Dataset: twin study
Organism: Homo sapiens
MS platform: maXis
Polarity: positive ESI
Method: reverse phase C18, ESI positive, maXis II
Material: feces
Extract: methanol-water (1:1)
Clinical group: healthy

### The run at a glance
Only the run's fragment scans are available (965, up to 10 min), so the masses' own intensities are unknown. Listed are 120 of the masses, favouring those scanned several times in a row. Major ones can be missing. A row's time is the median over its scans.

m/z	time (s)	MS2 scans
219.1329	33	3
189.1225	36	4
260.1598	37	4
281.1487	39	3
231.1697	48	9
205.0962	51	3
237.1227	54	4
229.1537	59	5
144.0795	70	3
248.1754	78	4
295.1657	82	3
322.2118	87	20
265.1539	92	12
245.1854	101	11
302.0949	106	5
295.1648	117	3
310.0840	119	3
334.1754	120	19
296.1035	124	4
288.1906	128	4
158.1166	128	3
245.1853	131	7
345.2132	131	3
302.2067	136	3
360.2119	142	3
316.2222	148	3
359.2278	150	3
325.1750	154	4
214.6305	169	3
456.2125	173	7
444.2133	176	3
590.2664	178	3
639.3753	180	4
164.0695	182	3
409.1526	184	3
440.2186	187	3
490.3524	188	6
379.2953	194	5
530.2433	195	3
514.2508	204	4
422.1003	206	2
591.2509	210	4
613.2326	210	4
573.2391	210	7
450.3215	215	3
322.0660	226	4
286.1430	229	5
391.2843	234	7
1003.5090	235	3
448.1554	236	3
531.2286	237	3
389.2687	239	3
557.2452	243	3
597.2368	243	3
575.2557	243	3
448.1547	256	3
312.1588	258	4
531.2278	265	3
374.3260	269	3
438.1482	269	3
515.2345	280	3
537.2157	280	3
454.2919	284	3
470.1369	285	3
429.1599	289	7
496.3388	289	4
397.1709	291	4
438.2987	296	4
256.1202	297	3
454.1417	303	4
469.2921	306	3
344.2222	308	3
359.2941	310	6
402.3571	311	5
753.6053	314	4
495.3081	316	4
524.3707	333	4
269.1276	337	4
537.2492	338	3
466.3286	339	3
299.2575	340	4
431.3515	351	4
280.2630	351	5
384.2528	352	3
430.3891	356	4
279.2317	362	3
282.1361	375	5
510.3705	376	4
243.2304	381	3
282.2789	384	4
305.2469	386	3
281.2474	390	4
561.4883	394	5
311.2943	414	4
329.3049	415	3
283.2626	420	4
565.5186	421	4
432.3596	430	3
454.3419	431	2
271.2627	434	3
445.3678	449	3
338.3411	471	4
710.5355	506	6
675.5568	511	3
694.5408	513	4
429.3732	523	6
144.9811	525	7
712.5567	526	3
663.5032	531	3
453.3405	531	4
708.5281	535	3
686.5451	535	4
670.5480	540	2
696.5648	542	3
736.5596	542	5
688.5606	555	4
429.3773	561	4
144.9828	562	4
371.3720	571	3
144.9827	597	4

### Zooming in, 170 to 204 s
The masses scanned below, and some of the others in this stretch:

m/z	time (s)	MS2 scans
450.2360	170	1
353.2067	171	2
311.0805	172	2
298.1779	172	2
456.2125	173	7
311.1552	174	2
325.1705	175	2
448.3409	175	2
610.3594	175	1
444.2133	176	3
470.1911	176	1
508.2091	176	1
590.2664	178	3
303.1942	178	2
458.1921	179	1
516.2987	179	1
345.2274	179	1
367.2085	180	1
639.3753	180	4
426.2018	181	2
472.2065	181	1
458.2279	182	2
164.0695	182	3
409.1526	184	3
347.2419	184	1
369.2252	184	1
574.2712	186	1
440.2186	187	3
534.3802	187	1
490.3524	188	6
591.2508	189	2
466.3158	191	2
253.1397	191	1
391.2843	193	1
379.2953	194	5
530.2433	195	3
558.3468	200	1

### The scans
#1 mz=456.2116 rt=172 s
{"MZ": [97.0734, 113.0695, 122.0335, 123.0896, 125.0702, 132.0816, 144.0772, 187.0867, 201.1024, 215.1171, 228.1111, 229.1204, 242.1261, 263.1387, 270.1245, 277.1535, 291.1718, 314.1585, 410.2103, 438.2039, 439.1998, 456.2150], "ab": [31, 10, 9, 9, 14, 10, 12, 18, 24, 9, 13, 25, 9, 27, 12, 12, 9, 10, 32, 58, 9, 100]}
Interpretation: Fragments with one fitting formula: 122.0335 C5H4N3O+, 113.0695 C5H9N2O+.

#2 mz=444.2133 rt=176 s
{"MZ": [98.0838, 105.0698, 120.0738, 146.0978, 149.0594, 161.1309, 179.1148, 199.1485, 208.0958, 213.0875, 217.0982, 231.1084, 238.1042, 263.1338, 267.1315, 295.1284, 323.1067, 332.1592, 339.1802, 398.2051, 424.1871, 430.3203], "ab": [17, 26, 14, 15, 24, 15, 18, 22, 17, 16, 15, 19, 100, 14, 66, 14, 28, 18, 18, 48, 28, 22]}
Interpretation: Ion formula probably C23H30N3O6+. This ion alone may not settle the call.
Peaks: 398.2051 C22H28N3O4+; 339.1802 C21H25NO3+•; 332.1592 C17H22N3O4+; 295.1284 C14H19N2O5+; 267.1315 C13H19N2O4+; 238.1042 C12H16NO4+; 217.0982 C17H13+; 213.0875 C12H11N3O+•; 208.0958 C11H14NO3+; 161.1309 C12H17+; 149.0594 C9H9O2+; 105.0698 C8H9+

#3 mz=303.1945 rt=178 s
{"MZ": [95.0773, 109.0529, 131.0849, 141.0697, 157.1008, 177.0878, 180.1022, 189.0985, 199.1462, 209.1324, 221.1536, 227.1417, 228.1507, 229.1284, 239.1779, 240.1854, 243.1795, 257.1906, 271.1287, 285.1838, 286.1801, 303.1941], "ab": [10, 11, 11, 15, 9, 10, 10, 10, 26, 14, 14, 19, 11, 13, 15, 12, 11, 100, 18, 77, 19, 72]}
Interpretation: The ion is C19H27O3+.

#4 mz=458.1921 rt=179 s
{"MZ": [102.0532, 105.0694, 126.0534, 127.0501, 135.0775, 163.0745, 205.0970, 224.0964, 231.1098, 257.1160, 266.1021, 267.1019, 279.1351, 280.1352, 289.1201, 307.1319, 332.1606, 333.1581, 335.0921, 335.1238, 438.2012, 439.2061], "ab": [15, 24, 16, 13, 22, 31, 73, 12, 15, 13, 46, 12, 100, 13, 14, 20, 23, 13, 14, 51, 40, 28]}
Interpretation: Tentative formulas, best first: C23H28N3O7+, score 0.18. Fragments with one fitting formula: 105.0694 C8H9+, 102.0532 C4H8NO2+.

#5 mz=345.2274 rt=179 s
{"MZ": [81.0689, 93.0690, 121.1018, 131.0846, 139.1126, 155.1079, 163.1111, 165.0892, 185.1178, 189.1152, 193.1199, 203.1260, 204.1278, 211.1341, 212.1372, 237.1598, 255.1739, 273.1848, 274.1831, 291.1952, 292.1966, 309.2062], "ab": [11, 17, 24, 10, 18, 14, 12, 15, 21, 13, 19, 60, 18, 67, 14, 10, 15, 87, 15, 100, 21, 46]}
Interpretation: Ion formula probably C18H33O6+. This spectrum alone may not be enough to confirm it.

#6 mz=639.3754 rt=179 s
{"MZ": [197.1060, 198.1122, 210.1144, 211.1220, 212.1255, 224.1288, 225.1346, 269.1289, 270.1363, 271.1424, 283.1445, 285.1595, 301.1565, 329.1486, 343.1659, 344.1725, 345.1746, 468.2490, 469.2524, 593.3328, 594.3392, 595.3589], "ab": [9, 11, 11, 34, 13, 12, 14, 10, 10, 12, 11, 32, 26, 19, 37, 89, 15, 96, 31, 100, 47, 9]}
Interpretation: Ion C35H51N4O7+, likely [M+H]+ of C35H50N4O7; structure open. Likely class: Tetrapyrroles and derivatives.
Peaks: 593.3328 C33H45N4O6+; 468.2490 C28H36O6+•; 344.1725 C22H22N3O+; 343.1659 C24H23O2+; 329.1486 C18H21N2O4+; 301.1565 C22H21O+; 285.1595 C17H21N2O2+; 283.1445 C22H19+; 271.1424 C16H19N2O2+; 269.1289 C21H17+; 225.1346 C12H19NO3+•; 224.1288 C15H16N2+•; 211.1220 C14H15N2+; 210.1144 C14H14N2+•; 198.1122 C10H16NO3+; 197.1060 C13H13N2+

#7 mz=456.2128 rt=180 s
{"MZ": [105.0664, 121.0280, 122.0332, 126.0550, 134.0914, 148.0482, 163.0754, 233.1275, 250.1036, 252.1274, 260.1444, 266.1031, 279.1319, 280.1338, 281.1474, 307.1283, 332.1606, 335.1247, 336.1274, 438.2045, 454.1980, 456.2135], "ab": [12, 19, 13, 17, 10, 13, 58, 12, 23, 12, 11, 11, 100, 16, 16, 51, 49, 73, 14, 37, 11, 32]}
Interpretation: Tentative formulas, best first: C19H35N3NaO6S+, score 0.11. Fragments with one fitting formula: 126.0550 C6H8NO2+, 122.0332 C5H4N3O+.

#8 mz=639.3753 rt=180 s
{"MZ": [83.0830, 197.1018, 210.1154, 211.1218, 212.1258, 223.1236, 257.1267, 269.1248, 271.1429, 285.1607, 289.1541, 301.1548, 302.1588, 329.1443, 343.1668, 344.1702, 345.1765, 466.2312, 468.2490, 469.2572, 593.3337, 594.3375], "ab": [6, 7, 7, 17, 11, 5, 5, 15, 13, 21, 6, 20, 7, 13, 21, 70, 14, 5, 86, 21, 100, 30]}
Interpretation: Ion C35H51N4O7+, likely [M+H]+ of C35H50N4O7; structure open. This scan alone may not settle the call.
Peaks: 469.2572 C28H37O6+; 468.2490 C28H36O6+•; 466.2312 C26H32N3O5+; 344.1702 C19H24N2O4+•; 343.1668 C24H23O2+; 289.1541 C16H21N2O3+; 285.1607 C22H21+; 271.1429 C16H19N2O2+; 269.1248 C16H17N2O2+; 257.1267 C15H17N2O2+; 212.1258 C11H18NO3+; 211.1218 C14H15N2+

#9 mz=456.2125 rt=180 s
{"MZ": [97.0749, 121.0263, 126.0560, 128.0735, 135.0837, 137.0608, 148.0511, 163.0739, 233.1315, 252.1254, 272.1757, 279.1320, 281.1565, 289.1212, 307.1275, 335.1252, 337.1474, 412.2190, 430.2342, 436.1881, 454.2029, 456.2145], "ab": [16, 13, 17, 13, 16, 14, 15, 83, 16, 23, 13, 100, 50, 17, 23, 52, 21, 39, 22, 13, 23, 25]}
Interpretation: Neutral losses: CO2 to 412.2190. Fragments with one fitting formula: 97.0749 C5H9N2+.

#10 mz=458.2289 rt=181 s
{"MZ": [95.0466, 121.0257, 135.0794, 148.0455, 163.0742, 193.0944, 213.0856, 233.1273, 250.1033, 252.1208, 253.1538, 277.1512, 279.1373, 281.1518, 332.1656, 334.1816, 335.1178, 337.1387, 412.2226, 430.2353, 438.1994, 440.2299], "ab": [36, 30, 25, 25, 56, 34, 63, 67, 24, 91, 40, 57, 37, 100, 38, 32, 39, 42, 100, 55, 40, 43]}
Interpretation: Neutral losses: CH2O2 to 412.2226.

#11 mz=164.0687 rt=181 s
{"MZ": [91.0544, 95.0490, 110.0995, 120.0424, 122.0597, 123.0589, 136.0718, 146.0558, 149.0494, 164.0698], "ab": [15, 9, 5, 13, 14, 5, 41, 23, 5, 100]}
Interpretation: Fragments with one fitting formula: 122.0597 C7H8NO+, 95.0490 C6H7O+.

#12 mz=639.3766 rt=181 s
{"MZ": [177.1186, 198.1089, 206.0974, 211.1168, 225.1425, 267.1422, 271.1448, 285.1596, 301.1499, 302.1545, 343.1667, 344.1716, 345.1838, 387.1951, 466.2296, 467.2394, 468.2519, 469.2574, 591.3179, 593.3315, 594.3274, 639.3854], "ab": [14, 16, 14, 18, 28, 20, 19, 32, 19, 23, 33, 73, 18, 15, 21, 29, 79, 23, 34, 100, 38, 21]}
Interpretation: Ion C35H51N4O7+, likely [M+H]+ of C35H50N4O7; structure open. Likely class: Tetrapyrroles and derivatives. This scan alone may not settle the call.
Peaks: 594.3274 C34H46N2O7+•; 593.3315 C33H45N4O6+; 468.2519 C22H36N4O7+•; 467.2394 C28H35O6+; 466.2296 C26H32N3O5+; 387.1951 C26H27O3+; 345.1838 C24H25O2+; 344.1716 C22H22N3O+; 343.1667 C24H23O2+; 302.1545 C12H22N4O5+•; 271.1448 C21H19+; 225.1425 C8H21N2O5+; 198.1089 C8H14N4O2+•

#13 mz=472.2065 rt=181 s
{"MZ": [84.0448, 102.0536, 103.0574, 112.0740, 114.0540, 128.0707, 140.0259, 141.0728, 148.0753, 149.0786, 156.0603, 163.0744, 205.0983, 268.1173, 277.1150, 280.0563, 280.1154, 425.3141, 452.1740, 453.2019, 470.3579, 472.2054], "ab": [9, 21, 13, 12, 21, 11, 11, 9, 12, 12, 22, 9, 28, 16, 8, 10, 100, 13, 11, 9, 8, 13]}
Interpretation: Fragments with one fitting formula: 128.0707 C6H10NO2+, 114.0540 C5H8NO2+, 102.0536 C4H8NO2+, 84.0448 C4H6NO+.

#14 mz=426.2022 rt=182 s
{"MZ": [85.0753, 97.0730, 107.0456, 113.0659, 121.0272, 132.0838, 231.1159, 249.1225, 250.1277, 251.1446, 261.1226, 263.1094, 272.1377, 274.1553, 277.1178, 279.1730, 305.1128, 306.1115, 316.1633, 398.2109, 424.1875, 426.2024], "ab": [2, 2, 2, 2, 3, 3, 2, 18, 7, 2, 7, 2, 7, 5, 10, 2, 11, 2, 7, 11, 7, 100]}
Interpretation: Ion formula probably C23H28N3O5+. This scan alone may not settle the call.
Peaks: 426.2024 precursor; 316.1633 C17H22N3O3+; 306.1115 C19H16NO3+; 279.1730 C20H23O+; 277.1178 C14H17N2O4+; 274.1553 C20H20N+; 272.1377 C15H18N3O2+; 261.1226 C14H17N2O3+; 249.1225 C13H17N2O3+; 231.1159 C18H15+; 121.0272 C7H5O2+; 85.0753 C4H9N2+

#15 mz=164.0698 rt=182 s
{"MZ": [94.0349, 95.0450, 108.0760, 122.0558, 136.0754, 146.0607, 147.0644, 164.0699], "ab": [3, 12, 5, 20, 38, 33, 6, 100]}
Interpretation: The ion is C9H10NO2+. This scan alone may not settle the call.

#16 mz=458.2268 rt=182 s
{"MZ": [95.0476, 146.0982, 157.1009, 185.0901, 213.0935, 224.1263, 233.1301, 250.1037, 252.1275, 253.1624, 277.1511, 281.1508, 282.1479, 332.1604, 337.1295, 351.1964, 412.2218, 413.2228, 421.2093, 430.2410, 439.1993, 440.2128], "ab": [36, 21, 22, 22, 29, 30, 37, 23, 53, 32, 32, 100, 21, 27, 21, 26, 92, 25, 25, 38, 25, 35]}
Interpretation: Neutral losses: H2O to 440.2128. Fragments with one fitting formula: 157.1009 C12H13+.

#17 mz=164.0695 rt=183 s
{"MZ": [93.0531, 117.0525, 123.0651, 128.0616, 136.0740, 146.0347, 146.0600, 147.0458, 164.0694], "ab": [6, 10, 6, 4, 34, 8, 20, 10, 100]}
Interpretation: Ion C9H10NO2+, likely [M+H]+ of C9H9NO2; structure open. This scan alone may not settle the call.
Peaks: 164.0694 precursor; 146.0600 C9H8NO+; 146.0347 C9H6O2+•; 136.0740 C8H10NO+

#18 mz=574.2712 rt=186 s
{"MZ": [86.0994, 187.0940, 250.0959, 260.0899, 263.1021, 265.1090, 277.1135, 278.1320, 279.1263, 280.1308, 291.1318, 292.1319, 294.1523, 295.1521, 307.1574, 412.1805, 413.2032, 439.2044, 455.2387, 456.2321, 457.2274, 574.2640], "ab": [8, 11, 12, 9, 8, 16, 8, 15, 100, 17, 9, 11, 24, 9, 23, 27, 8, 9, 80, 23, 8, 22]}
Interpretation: Ion formula probably C33H37FN3O5+.
Peaks: 574.2640 precursor; 457.2274 C29H30FN2O2+; 456.2321 C30H31FNO2+; 455.2387 C25H33N3O5+•; 439.2044 C30H28FO2+; 413.2032 C23H29N2O5+; 307.1574 C20H20FN2+; 295.1521 C16H23O5+; 294.1523 C19H19FN2+•; 279.1263 C18H16FN2+; 278.1320 C19H17FN+

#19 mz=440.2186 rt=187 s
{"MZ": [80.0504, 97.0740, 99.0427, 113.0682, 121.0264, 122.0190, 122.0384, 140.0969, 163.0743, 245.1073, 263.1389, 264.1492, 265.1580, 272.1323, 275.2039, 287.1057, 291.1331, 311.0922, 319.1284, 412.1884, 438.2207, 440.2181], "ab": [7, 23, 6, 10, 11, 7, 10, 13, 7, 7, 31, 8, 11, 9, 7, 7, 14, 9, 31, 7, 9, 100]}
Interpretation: Unassigned.

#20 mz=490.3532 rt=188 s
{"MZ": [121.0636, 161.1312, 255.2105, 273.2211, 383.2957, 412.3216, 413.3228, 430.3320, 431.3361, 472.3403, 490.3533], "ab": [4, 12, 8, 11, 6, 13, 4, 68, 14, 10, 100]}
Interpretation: Neutral losses: H2O to 472.3403, C2H4O2 to 430.3320. Fragments with one fitting formula: 161.1312 C12H17+.

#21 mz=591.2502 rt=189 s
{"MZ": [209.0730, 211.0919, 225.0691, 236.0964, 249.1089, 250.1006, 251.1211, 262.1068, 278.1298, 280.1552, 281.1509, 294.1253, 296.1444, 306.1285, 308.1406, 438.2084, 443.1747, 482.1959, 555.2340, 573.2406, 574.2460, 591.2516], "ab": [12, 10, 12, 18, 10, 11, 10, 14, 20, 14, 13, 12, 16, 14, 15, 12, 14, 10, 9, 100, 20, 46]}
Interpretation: Ion formula probably C33H36FN2O7+. This scan alone may not settle the call.
Peaks: 591.2516 precursor; 306.1285 C20H17FNO+; 250.1006 C17H13FN+; 249.1089 C14H17O4+; 236.0964 C17H13F+•; 211.0919 C6H15N2O6+

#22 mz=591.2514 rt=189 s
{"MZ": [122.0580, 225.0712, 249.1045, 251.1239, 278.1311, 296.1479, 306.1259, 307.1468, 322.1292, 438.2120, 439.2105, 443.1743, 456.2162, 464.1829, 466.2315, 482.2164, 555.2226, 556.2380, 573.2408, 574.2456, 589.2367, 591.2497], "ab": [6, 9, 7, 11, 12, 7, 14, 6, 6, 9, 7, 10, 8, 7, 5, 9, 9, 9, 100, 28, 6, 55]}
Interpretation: Ion formula probably C33H36FN2O7+. This scan alone may not settle the call.

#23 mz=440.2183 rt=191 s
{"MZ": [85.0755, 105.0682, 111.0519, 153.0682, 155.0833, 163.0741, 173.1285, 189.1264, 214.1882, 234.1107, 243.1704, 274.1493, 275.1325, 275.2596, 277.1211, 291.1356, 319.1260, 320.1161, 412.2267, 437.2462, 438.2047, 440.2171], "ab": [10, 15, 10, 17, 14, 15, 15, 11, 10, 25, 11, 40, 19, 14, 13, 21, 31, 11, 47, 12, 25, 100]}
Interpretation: Fragments with one fitting formula: 85.0755 C4H9N2+.

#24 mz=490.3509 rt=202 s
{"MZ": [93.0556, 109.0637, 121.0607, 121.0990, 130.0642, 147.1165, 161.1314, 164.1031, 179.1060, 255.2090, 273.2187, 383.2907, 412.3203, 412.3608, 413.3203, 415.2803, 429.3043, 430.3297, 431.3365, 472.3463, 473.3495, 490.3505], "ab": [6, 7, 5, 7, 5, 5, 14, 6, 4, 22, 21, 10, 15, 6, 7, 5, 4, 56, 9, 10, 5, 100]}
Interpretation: Ion C29H48NO5+, likely [M+H]+ of C29H47NO5; structure open. Likely class: Steroids and steroid derivatives.
Chance of each structure for C29H47NO5 [M+H]+: 0.15 CC(=O)OC1CC(CO)CNC12OC1CC3C4CCC5CC(O)CCC5(C)C4CCC3(C)C1C2C (in silico); 0.03 CC(=O)OC1CCC2(C)C(CCC3C2CCC2(C)C3CC3OC4(NCC(CO)CC4O)C(C)C32)C1 (in silico); 0.82 other
Peaks: 490.3505 precursor; 431.3365 C27H45NO3+•; 430.3297 C27H44NO3+; 415.2803 C26H39O4+; 412.3203 C27H42NO2+; 383.2907 C26H39O2+; 273.2187 C19H29O+; 255.2090 C19H27+; 179.1060 C11H15O2+; 161.1314 C12H17+; 147.1165 C11H15+; 130.0642 C9H8N+; 109.0637 C7H9O+; 93.0556 C6H7N+•

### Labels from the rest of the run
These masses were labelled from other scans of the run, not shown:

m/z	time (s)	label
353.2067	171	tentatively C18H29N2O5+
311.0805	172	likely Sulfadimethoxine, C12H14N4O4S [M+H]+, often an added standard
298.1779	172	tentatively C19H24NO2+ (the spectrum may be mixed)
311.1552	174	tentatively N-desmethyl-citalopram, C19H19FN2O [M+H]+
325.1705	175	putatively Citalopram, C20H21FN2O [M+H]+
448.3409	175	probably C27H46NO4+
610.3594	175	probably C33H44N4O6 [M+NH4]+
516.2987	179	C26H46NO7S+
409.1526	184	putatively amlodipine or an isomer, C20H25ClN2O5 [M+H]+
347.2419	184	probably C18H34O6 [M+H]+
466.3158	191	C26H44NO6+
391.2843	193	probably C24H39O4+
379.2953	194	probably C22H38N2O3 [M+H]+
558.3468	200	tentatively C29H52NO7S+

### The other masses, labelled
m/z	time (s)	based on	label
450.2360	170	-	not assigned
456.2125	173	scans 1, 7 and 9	not assigned
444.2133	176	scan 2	tentatively C23H30N3O6+
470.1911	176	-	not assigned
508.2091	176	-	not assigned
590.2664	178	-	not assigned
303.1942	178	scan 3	probably C19H27O3+
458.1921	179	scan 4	not assigned
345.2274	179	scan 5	tentatively C18H33O6+
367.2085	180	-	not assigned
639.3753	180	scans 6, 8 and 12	probably C35H50N4O7 [M+H]+
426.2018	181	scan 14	tentatively C23H28N3O5+
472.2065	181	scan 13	not assigned
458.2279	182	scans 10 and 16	not assigned
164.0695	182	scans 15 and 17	probably C9H9NO2 [M+H]+
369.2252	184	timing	probably [M+Na]+ of the molecule that gives 347.2419 (C18H34O6)
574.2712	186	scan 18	tentatively C33H37FN3O5+
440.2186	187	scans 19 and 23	not assigned
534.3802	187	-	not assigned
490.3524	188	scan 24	probably C29H47NO5 [M+H]+
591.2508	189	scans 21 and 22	tentatively C33H36FN2O7+
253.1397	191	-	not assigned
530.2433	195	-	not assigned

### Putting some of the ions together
- At 184 s, 2 masses probably come from one molecule, C18H34O6: 347.2419 [M+H]+ and 369.2252 [M+Na]+.